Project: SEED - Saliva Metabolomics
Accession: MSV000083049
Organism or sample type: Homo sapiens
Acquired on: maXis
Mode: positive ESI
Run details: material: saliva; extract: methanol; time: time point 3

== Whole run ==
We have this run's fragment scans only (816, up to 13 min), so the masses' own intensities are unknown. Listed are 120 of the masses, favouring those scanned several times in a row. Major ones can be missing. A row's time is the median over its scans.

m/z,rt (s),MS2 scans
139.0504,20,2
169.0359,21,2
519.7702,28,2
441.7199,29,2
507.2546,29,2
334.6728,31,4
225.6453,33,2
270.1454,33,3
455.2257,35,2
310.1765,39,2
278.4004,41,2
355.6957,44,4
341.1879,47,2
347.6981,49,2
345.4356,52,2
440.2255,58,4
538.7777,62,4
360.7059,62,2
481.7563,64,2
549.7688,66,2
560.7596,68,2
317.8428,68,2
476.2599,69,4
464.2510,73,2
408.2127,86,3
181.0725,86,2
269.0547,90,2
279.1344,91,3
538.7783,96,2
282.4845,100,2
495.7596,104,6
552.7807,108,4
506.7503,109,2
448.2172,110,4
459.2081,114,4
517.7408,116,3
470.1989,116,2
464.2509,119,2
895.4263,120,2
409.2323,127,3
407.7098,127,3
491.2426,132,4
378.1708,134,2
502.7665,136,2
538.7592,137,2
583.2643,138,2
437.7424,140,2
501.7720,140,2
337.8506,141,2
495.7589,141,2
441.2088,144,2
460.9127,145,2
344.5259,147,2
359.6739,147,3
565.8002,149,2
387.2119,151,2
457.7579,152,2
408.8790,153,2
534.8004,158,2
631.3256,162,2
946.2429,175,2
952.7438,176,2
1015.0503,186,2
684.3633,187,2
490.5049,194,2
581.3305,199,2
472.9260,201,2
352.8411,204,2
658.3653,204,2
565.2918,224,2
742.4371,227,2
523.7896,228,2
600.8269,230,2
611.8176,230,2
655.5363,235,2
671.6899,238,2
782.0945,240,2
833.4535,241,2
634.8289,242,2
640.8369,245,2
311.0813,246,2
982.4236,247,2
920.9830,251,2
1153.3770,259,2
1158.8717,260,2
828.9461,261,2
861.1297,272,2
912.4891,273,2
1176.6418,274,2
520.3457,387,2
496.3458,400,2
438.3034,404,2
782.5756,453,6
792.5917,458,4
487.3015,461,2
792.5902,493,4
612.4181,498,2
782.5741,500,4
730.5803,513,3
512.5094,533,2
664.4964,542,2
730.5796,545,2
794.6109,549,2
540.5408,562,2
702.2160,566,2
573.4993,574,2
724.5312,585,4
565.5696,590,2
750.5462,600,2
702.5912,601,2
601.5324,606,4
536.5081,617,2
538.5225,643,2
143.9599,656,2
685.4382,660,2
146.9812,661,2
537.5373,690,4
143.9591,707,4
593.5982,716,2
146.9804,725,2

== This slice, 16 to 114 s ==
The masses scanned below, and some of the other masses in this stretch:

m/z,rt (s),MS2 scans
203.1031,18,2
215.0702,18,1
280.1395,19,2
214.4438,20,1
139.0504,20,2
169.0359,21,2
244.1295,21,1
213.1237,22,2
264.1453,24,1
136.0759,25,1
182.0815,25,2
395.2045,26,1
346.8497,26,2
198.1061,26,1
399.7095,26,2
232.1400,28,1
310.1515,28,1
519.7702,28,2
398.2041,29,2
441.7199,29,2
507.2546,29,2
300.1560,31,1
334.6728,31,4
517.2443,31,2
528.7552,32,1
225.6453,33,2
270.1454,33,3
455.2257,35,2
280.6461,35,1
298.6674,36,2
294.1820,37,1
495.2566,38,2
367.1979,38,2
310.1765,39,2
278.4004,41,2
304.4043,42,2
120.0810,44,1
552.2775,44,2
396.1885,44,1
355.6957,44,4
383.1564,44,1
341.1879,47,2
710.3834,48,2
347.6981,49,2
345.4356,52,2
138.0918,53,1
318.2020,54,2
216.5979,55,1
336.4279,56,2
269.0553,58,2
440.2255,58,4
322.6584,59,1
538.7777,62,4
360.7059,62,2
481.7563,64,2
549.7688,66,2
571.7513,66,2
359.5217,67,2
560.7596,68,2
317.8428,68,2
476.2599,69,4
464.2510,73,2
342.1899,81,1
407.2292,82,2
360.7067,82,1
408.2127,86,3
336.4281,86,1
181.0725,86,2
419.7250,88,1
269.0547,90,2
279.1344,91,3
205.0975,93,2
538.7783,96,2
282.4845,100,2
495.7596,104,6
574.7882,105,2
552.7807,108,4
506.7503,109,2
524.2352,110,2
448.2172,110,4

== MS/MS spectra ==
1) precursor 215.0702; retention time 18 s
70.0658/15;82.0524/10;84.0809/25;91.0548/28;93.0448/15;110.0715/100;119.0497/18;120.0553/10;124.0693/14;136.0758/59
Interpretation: Small ions: 91.0548 C7H7+, 84.0809 C5H10N+, 70.0658 C4H8N+. Often a marker: 91.0548 (benzyl or tropylium), 84.0809 (lysine or pipecolate immonium), 70.0658 (proline immonium); isomers are possible. Ranked ion formulas (unconfirmed): C8H12ClN4O+, score 0.08. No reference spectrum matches.

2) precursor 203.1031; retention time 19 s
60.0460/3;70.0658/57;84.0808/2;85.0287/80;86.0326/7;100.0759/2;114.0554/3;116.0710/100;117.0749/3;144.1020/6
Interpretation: [M+H]+ of C8H14N2O4; probably Ser-Pro, NC(CO)C(=O)N1CCCC1C(=O)O or a near isomer. Class: Carboxylic acids and derivatives.
Peak assignments:
  70.0658: C4H8N+
  85.0287: C4H5O2+
  116.0710: C5H10NO2+ (loss of C3H5NO2)
  144.1020: C7H14NO2+ (loss of CHNO2)

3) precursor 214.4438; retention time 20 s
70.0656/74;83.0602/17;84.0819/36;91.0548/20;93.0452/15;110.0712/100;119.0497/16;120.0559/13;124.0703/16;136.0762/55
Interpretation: Formula: undetermined. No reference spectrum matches.

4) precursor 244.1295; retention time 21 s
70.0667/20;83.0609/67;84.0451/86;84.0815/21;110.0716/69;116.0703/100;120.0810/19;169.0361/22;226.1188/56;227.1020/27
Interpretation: [M+H]+ of C10H17N3O4; a weak lead is glutaminylproline, NC(=O)CCC(N)C(=O)N1CCCC1C(=O)O or something close to it. Class: Carboxylic acids and derivatives.
Peak assignments:
  83.0609: C4H7N2+
  84.0451: C4H6NO+
  84.0815: C5H10N+
  110.0716: C5H8N3+
  116.0703: C5H10NO2+
  120.0810: C8H10N+
  226.1188: C10H16N3O3+ (loss of H2O)
  227.1020: C10H15N2O4+ (loss of NH3)

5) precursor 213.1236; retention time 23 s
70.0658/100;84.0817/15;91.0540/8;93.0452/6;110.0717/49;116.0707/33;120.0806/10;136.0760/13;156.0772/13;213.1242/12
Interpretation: [M+H]+ of C10H16N2O3; a weak lead is Pro-Pro, O=C(O)C1CCCN1C(=O)C1CCCN1 or something close to it. Class: Carboxylic acids and derivatives.
Peak assignments:
  70.0658: C4H8N+
  84.0817: C5H10N+
  91.0540: C7H7+
  93.0452: C5H5N2+
  116.0707: C5H10NO2+ (loss of C5H7NO)
  120.0806: C8H10N+ (loss of C2H7NO3)
  136.0760: C8H10NO+ (loss of C2H7NO2)
  213.1242: C10H17N2O3+ (precursor)

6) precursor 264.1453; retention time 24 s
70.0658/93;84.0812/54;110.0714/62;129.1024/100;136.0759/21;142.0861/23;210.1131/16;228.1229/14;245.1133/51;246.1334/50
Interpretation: Tentative composition C12H18N5O2+. A better scan would help confirm this.
Peak assignments:
  70.0658: C4H8N+
  84.0812: C5H10N+
  110.0714: C5H8N3+
  129.1024: C6H13N2O+
  136.0759: C8H10NO+
  142.0861: C7H12NO2+
  228.1229: C12H14N5+ (loss of 2 H2O)
  246.1334: C12H16N5O+ (loss of H2O)

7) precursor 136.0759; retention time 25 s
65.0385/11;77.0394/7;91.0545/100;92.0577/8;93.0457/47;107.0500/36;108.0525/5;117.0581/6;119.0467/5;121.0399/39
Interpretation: Composition C8H10NO+; not identified further. Possibly formed in the source.
Peak assignments:
  65.0385: C5H5+ (loss of C3H5NO)
  77.0394: C6H5+ (loss of C2H5NO)
  91.0545: C7H7+ (loss of CH3NO)
  107.0500: C7H7O+ (loss of CH3N)

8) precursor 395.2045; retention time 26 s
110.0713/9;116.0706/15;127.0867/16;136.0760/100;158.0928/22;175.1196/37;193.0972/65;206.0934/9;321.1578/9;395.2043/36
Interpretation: C17H27N6O5+; most likely C17H26N6O5 as [M+H]+. No structure assigned.
Peak assignments:
  110.0713: C5H8N3+
  116.0706: C5H10NO2+
  127.0867: C6H11N2O+
  136.0760: C8H10NO+
  158.0928: C6H12N3O2+
  175.1196: C6H15N4O2+
  193.0972: C10H13N2O2+
  206.0934: C10H12N3O2+
  321.1578: C15H21N4O4+ (loss of C2H6N2O)
  395.2043: C17H27N6O5+ (precursor)
Ranked candidates for C17H26N6O5 [M+H]+:
  glycyltyrosylarginine, NCC(=O)NC(Cc1ccc(O)cc1)C(=O)NC(CCCN=C(N)N)C(=O)O 23%
  Tyr-Gly-Arg, NC(N)=NCCCC(NC(=O)CNC(=O)C(N)Cc1ccc(O)cc1)C(=O)O 12%
  NC(N)=NCCCC(NC(=O)CNC(=O)C(N)Cc1cccc(O)c1)C(=O)O (in silico) 4%
  NCC(=O)NC(Cc1cccc(O)c1)C(=O)NC(CCCN=C(N)N)C(=O)O (in silico) 3%
  something else 58%

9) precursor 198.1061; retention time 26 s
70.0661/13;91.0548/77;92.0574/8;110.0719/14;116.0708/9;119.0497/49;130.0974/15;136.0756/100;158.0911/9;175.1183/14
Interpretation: Small ions: 91.0548 C7H7+, 70.0661 C4H8N+. Often a marker: 91.0548 (benzyl or tropylium); isomers are possible. Formula: undetermined. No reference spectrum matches.

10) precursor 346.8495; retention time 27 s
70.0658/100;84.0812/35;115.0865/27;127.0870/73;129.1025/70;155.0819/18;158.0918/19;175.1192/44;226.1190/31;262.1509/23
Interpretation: Small ions: 115.0865 C5H11N2O+, 84.0812 C5H10N+, 70.0658 C4H8N+. Often a marker: 84.0812 (lysine or pipecolate immonium), 70.0658 (proline immonium); isomers are possible. Formula: undetermined. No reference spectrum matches.

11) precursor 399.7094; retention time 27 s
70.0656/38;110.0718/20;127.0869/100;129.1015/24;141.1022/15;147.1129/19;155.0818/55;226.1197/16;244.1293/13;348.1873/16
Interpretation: Small ions: 70.0656 C4H8N+. Often a marker: 70.0656 (proline immonium); isomers are possible. Formula: undetermined. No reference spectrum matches.

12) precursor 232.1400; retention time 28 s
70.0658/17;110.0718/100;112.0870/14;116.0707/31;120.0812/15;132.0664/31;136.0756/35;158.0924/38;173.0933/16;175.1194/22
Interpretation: Formula: undetermined. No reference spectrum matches.

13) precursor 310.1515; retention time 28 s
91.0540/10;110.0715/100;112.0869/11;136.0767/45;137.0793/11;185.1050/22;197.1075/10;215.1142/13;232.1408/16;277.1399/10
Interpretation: C13H20N5O4+; most likely C13H19N5O4 as [M+H]+. No structure assigned.
Peak assignments:
  91.0540: C7H7+
  110.0715: C5H8N3+
  112.0869: C5H10N3+
  136.0767: C8H10NO+
  215.1142: C8H15N4O3+ (loss of C5H5NO)
Ranked candidates for C13H19N5O4 [M+H]+:
  O=C(O)CNC(=O)C(Cc1cnc[nH]1)NC(=O)C1CCCN1 10%
  NC(Cc1cnc[nH]1)C(=O)NCC(=O)N1CCCC1C(=O)O 4%
  something else 86%

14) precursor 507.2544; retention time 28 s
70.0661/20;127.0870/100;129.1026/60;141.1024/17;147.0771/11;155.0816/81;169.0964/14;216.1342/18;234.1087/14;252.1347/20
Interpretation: Small ions: 70.0661 C4H8N+. Often a marker: 70.0661 (proline immonium); isomers are possible. Formula: undetermined. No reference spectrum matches.

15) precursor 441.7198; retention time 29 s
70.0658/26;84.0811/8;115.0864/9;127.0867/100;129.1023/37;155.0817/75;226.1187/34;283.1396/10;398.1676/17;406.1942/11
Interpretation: Small ions: 115.0864 C5H11N2O+, 84.0811 C5H10N+, 70.0658 C4H8N+. Often a marker: 70.0658 (proline immonium); isomers are possible. Formula: undetermined. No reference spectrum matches.

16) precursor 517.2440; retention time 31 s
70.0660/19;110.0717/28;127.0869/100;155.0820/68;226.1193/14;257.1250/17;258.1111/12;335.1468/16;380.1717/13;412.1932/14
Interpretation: Small ions: 70.0660 C4H8N+. Often a marker: 70.0660 (proline immonium); isomers are possible. Formula: undetermined. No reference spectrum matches.

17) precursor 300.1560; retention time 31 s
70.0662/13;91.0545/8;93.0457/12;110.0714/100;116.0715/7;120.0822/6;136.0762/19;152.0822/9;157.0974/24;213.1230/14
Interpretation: [M+H]+ of C13H21N3O5; a weak lead is Ser-Pro-Pro, NC(CO)C(=O)N1CCCC1C(=O)N1CCCC1C(=O)O or something close to it. Class: Polypeptides.
Peak assignments:
  70.0662: C4H8N+
  91.0545: C7H7+
  93.0457: C5H5N2+
  110.0714: C5H8N3+
  116.0715: C5H10NO2+
  120.0822: C8H10N+
  136.0762: C8H10NO+
  152.0822: C7H10N3O+
  157.0974: C7H13N2O2+
  213.1230: C10H17N2O3+ (loss of C3H5NO2)

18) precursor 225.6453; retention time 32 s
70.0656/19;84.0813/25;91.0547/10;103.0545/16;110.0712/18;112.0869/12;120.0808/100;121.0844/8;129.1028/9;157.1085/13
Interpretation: Formula: undetermined. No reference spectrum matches.

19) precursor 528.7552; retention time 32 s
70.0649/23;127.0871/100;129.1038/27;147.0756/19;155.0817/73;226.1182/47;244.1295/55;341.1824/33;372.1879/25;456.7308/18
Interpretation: Small ions: 147.0756 C5H11N2O3+, 129.1038 C6H13N2O+, 70.0649 C4H8N+. Often a marker: 70.0649 (proline immonium); isomers are possible. Formula: undetermined. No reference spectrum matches.

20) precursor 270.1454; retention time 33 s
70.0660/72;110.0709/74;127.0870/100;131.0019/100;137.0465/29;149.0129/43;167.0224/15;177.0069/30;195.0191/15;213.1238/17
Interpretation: [M+H]+ of C12H19N3O4; probably Gly-Pro-Pro, NCC(=O)N1CCCC1C(=O)N1CCCC1C(=O)O or a near isomer.
Peak assignments:
  70.0660: C4H8N+
  110.0709: C5H8N3+
  127.0870: C6H11N2O+
  213.1238: C10H17N2O3+ (loss of C2H3NO)

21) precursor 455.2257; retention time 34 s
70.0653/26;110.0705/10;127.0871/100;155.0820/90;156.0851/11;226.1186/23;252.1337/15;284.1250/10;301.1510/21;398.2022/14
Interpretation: C19H31N6O7+; most likely C19H30N6O7 as [M+H]+. No structure assigned. Class: Polypeptides.
Peak assignments:
  70.0653: C4H8N+
  110.0705: C5H8N3+
  127.0871: C6H11N2O+
  155.0820: C7H11N2O2+
  226.1186: C10H16N3O3+
  252.1337: C12H18N3O3+
  284.1250: C12H18N3O5+
  301.1510: C12H21N4O5+
  398.2022: C17H28N5O6+ (loss of C2H3NO)
Ranked candidates for C19H30N6O7 [M+H]+:
  NCC(=O)N1CCCC1C(=O)N1CCCC1C(=O)NC(CCC(N)=O)C(=O)NCC(=O)O (in silico) 21%
  something else 79%

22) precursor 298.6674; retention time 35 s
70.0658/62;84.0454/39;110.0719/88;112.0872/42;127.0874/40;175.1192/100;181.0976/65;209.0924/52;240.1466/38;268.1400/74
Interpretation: Small ions: 84.0454 C4H6NO+, 70.0658 C4H8N+. Often a marker: 84.0454 (glutamate or glutamine fragment), 70.0658 (proline immonium); isomers are possible. Formula: undetermined. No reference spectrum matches.

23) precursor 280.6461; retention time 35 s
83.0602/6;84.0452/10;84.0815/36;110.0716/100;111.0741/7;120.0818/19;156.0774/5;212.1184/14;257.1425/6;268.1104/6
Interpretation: Formula: undetermined. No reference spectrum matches.

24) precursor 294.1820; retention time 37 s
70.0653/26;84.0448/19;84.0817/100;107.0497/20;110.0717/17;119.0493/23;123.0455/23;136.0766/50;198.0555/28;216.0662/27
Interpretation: [M+H]+ of C15H23N3O3; a weak lead is Lysylphenylalanine, NCCCCC(N)C(=O)NC(Cc1ccccc1)C(=O)O or something close to it. Class: Carboxylic acids and derivatives.
Peak assignments:
  70.0653: C4H8N+
  84.0448: C4H6NO+
  84.0817: C5H10N+
  107.0497: C7H7O+
  110.0717: C5H8N3+
  119.0493: C8H7O+
  123.0455: C7H7O2+
  136.0766: C8H10NO+

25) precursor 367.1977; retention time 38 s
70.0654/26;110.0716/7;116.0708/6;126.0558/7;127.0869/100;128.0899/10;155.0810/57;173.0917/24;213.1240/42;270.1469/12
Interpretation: [M+H]+ of C17H26N4O5; a weak lead is NCC(=O)N1CCCC1C(=O)N1CCCC1C(=O)N1CCCC1C(=O)O or something close to it. Class: Polypeptides.
Peak assignments:
  70.0654: C4H8N+
  110.0716: C5H8N3+
  116.0708: C5H10NO2+
  126.0558: C6H8NO2+
  127.0869: C6H11N2O+
  155.0810: C7H11N2O2+
  173.0917: C7H13N2O3+
  213.1240: C10H17N2O3+

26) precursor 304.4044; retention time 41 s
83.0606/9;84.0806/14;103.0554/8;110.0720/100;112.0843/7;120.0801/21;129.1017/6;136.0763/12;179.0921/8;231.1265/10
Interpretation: Small ions: 103.0554 C8H7+, 84.0806 C5H10N+, 83.0606 C4H7N2+. Formula: undetermined. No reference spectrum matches.

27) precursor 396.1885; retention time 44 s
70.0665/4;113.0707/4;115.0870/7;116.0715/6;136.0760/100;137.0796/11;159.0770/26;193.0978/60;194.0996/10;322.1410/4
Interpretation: C17H26N5O6+; most likely C17H25N5O6 as [M+H]+. No structure assigned. Class: Polypeptides.
Peak assignments:
  113.0707: C5H9N2O+
  115.0870: C5H11N2O+
  116.0715: C5H10NO2+
  136.0760: C8H10NO+
  159.0770: C6H11N2O3+
  193.0978: C10H13N2O2+
  322.1410: C15H20N3O5+ (loss of C2H6N2O)
Ranked candidates for C17H25N5O6 [M+H]+:
  NCC(=O)NC(Cc1ccc(O)cc1)C(=O)NC(CCCNC(N)=O)C(=O)O (in silico) 19%
  something else 81%

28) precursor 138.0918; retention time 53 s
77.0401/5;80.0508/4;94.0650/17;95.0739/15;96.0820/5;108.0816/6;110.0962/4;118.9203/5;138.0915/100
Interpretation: C8H12NO+; most likely C8H11NO as [M+H]+. No structure assigned. Class: Pyridines and derivatives.
Peak assignments:
  77.0401: C6H5+ (loss of C2H7NO)
  80.0508: C5H6N+ (loss of C3H6O)
  94.0650: C6H8N+ (loss of C2H4O)
  96.0820: C6H10N+ (loss of C2H2O)
  108.0816: C7H10N+ (loss of CH2O)
  110.0962: C7H12N+ (loss of CO)
  138.0915: C8H12NO+ (precursor)

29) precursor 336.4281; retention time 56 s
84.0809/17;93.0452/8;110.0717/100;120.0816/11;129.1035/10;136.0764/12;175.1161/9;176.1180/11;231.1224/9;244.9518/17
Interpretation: Small ions: 129.1035 C6H13N2O+, 120.0816 C8H10N+, 84.0809 C5H10N+. Often a marker: 84.0809 (lysine or pipecolate immonium); isomers are possible. Formula: undetermined. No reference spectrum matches.

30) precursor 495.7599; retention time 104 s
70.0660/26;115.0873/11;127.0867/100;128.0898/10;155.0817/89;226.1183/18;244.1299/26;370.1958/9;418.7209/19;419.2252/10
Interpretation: Small ions: 115.0873 C5H11N2O+, 70.0660 C4H8N+. Often a marker: 70.0660 (proline immonium); isomers are possible. Formula: undetermined. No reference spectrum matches.

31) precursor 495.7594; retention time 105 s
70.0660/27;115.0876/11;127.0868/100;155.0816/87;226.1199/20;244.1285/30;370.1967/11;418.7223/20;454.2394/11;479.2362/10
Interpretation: Small ions: 115.0876 C5H11N2O+, 70.0660 C4H8N+. Often a marker: 70.0660 (proline immonium); isomers are possible. Formula: undetermined. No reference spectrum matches.

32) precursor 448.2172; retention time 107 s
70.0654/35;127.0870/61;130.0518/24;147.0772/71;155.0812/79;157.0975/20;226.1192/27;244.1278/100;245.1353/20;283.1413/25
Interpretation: Mass differences fit C8H13NO5 to 245.1353. Small ions: 70.0654 C4H8N+. Often a marker: 70.0654 (proline immonium); isomers are possible. Formula: undetermined. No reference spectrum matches.

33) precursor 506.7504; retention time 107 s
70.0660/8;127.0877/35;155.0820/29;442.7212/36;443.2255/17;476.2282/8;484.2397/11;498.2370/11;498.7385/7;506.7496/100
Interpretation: Small ions: 127.0877 C6H11N2O+, 70.0660 C4H8N+. Often a marker: 70.0660 (proline immonium); isomers are possible. Formula: undetermined. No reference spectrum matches.

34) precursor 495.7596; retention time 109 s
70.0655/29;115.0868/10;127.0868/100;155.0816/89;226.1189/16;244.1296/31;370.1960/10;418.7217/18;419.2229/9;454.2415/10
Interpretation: Small ions: 115.0868 C5H11N2O+, 70.0655 C4H8N+. Often a marker: 70.0655 (proline immonium); isomers are possible. Formula: undetermined. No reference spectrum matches.

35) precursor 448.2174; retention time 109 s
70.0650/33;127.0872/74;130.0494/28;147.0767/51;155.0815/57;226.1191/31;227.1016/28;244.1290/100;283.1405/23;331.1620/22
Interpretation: Small ions: 70.0650 C4H8N+. Often a marker: 70.0650 (proline immonium); isomers are possible. Formula: undetermined. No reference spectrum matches.

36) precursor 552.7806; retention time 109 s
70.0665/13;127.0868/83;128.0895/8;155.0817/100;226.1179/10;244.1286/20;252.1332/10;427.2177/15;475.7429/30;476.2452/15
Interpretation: Small ions: 70.0665 C4H8N+. Formula: undetermined. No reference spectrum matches.

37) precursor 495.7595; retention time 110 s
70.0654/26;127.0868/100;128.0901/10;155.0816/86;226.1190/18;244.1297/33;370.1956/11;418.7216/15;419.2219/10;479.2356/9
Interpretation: Small ions: 70.0654 C4H8N+. Often a marker: 70.0654 (proline immonium); isomers are possible. Formula: undetermined. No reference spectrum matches.

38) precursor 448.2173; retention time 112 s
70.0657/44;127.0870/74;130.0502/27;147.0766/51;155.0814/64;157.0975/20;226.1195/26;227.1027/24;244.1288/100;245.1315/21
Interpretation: Small ions: 130.0502 C5H8NO3+, 70.0657 C4H8N+. Often a marker: 70.0657 (proline immonium); isomers are possible. Formula: undetermined. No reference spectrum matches.

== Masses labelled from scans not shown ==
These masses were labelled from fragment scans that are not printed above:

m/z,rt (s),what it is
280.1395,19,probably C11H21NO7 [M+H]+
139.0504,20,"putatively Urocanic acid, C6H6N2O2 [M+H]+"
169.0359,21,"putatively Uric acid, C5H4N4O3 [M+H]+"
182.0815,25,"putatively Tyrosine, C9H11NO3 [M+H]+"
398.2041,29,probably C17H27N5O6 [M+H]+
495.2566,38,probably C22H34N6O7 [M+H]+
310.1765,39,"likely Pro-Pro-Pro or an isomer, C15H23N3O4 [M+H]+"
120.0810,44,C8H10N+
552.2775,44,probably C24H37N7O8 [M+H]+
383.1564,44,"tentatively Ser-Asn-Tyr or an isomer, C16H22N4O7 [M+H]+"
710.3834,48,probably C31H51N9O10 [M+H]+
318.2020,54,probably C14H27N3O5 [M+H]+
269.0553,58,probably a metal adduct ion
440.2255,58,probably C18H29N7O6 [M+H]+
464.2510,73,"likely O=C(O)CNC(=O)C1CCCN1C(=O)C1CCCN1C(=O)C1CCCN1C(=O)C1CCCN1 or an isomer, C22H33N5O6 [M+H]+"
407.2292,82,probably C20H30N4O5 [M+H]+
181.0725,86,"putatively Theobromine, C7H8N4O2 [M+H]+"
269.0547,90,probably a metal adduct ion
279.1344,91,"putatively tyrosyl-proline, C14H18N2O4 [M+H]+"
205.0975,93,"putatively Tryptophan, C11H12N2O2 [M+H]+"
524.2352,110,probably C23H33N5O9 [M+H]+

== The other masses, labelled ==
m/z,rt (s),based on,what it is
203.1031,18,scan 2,"likely Ser-Pro or an isomer, C8H14N2O4 [M+H]+"
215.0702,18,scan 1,unlabelled
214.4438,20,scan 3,unlabelled
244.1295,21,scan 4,"tentatively glutaminylproline or an isomer, C10H17N3O4 [M+H]+"
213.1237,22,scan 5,"tentatively Pro-Pro or an isomer, C10H16N2O3 [M+H]+"
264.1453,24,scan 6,tentatively C12H18N5O2+
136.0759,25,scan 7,C8H10NO+
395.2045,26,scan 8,probably C17H26N6O5 [M+H]+
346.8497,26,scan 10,unlabelled
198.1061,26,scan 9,unlabelled
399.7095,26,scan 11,unlabelled
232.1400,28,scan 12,unlabelled
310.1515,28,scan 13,probably C13H19N5O4 [M+H]+
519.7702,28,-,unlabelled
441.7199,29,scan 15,unlabelled
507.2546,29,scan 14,unlabelled
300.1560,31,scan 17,"tentatively Ser-Pro-Pro or an isomer, C13H21N3O5 [M+H]+"
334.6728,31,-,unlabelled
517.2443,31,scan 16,unlabelled
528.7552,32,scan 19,unlabelled
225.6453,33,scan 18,unlabelled
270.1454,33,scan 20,"likely Gly-Pro-Pro or an isomer, C12H19N3O4 [M+H]+"
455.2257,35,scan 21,probably C19H30N6O7 [M+H]+
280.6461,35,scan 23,unlabelled
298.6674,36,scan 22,unlabelled
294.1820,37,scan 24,"tentatively Lysylphenylalanine or an isomer, C15H23N3O3 [M+H]+"
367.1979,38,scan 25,"tentatively NCC(=O)N1CCCC1C(=O)N1CCCC1C(=O)N1CCCC1C(=O)O or an isomer, C17H26N4O5 [M+H]+"
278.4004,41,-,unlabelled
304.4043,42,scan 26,unlabelled
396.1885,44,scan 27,probably C17H25N5O6 [M+H]+
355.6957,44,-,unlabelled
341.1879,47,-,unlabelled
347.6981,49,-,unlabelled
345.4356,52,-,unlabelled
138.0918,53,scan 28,probably C8H11NO [M+H]+
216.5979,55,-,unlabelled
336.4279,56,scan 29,unlabelled
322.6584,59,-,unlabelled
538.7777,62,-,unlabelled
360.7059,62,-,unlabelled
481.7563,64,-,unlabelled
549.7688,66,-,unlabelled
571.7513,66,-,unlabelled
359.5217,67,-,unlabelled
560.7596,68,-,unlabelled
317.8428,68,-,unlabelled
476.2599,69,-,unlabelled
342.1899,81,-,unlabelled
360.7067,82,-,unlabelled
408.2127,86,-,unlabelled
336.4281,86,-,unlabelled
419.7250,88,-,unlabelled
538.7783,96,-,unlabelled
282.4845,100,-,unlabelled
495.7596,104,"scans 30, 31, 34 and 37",unlabelled
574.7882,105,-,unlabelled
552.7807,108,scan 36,unlabelled
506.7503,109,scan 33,unlabelled
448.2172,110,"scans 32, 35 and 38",unlabelled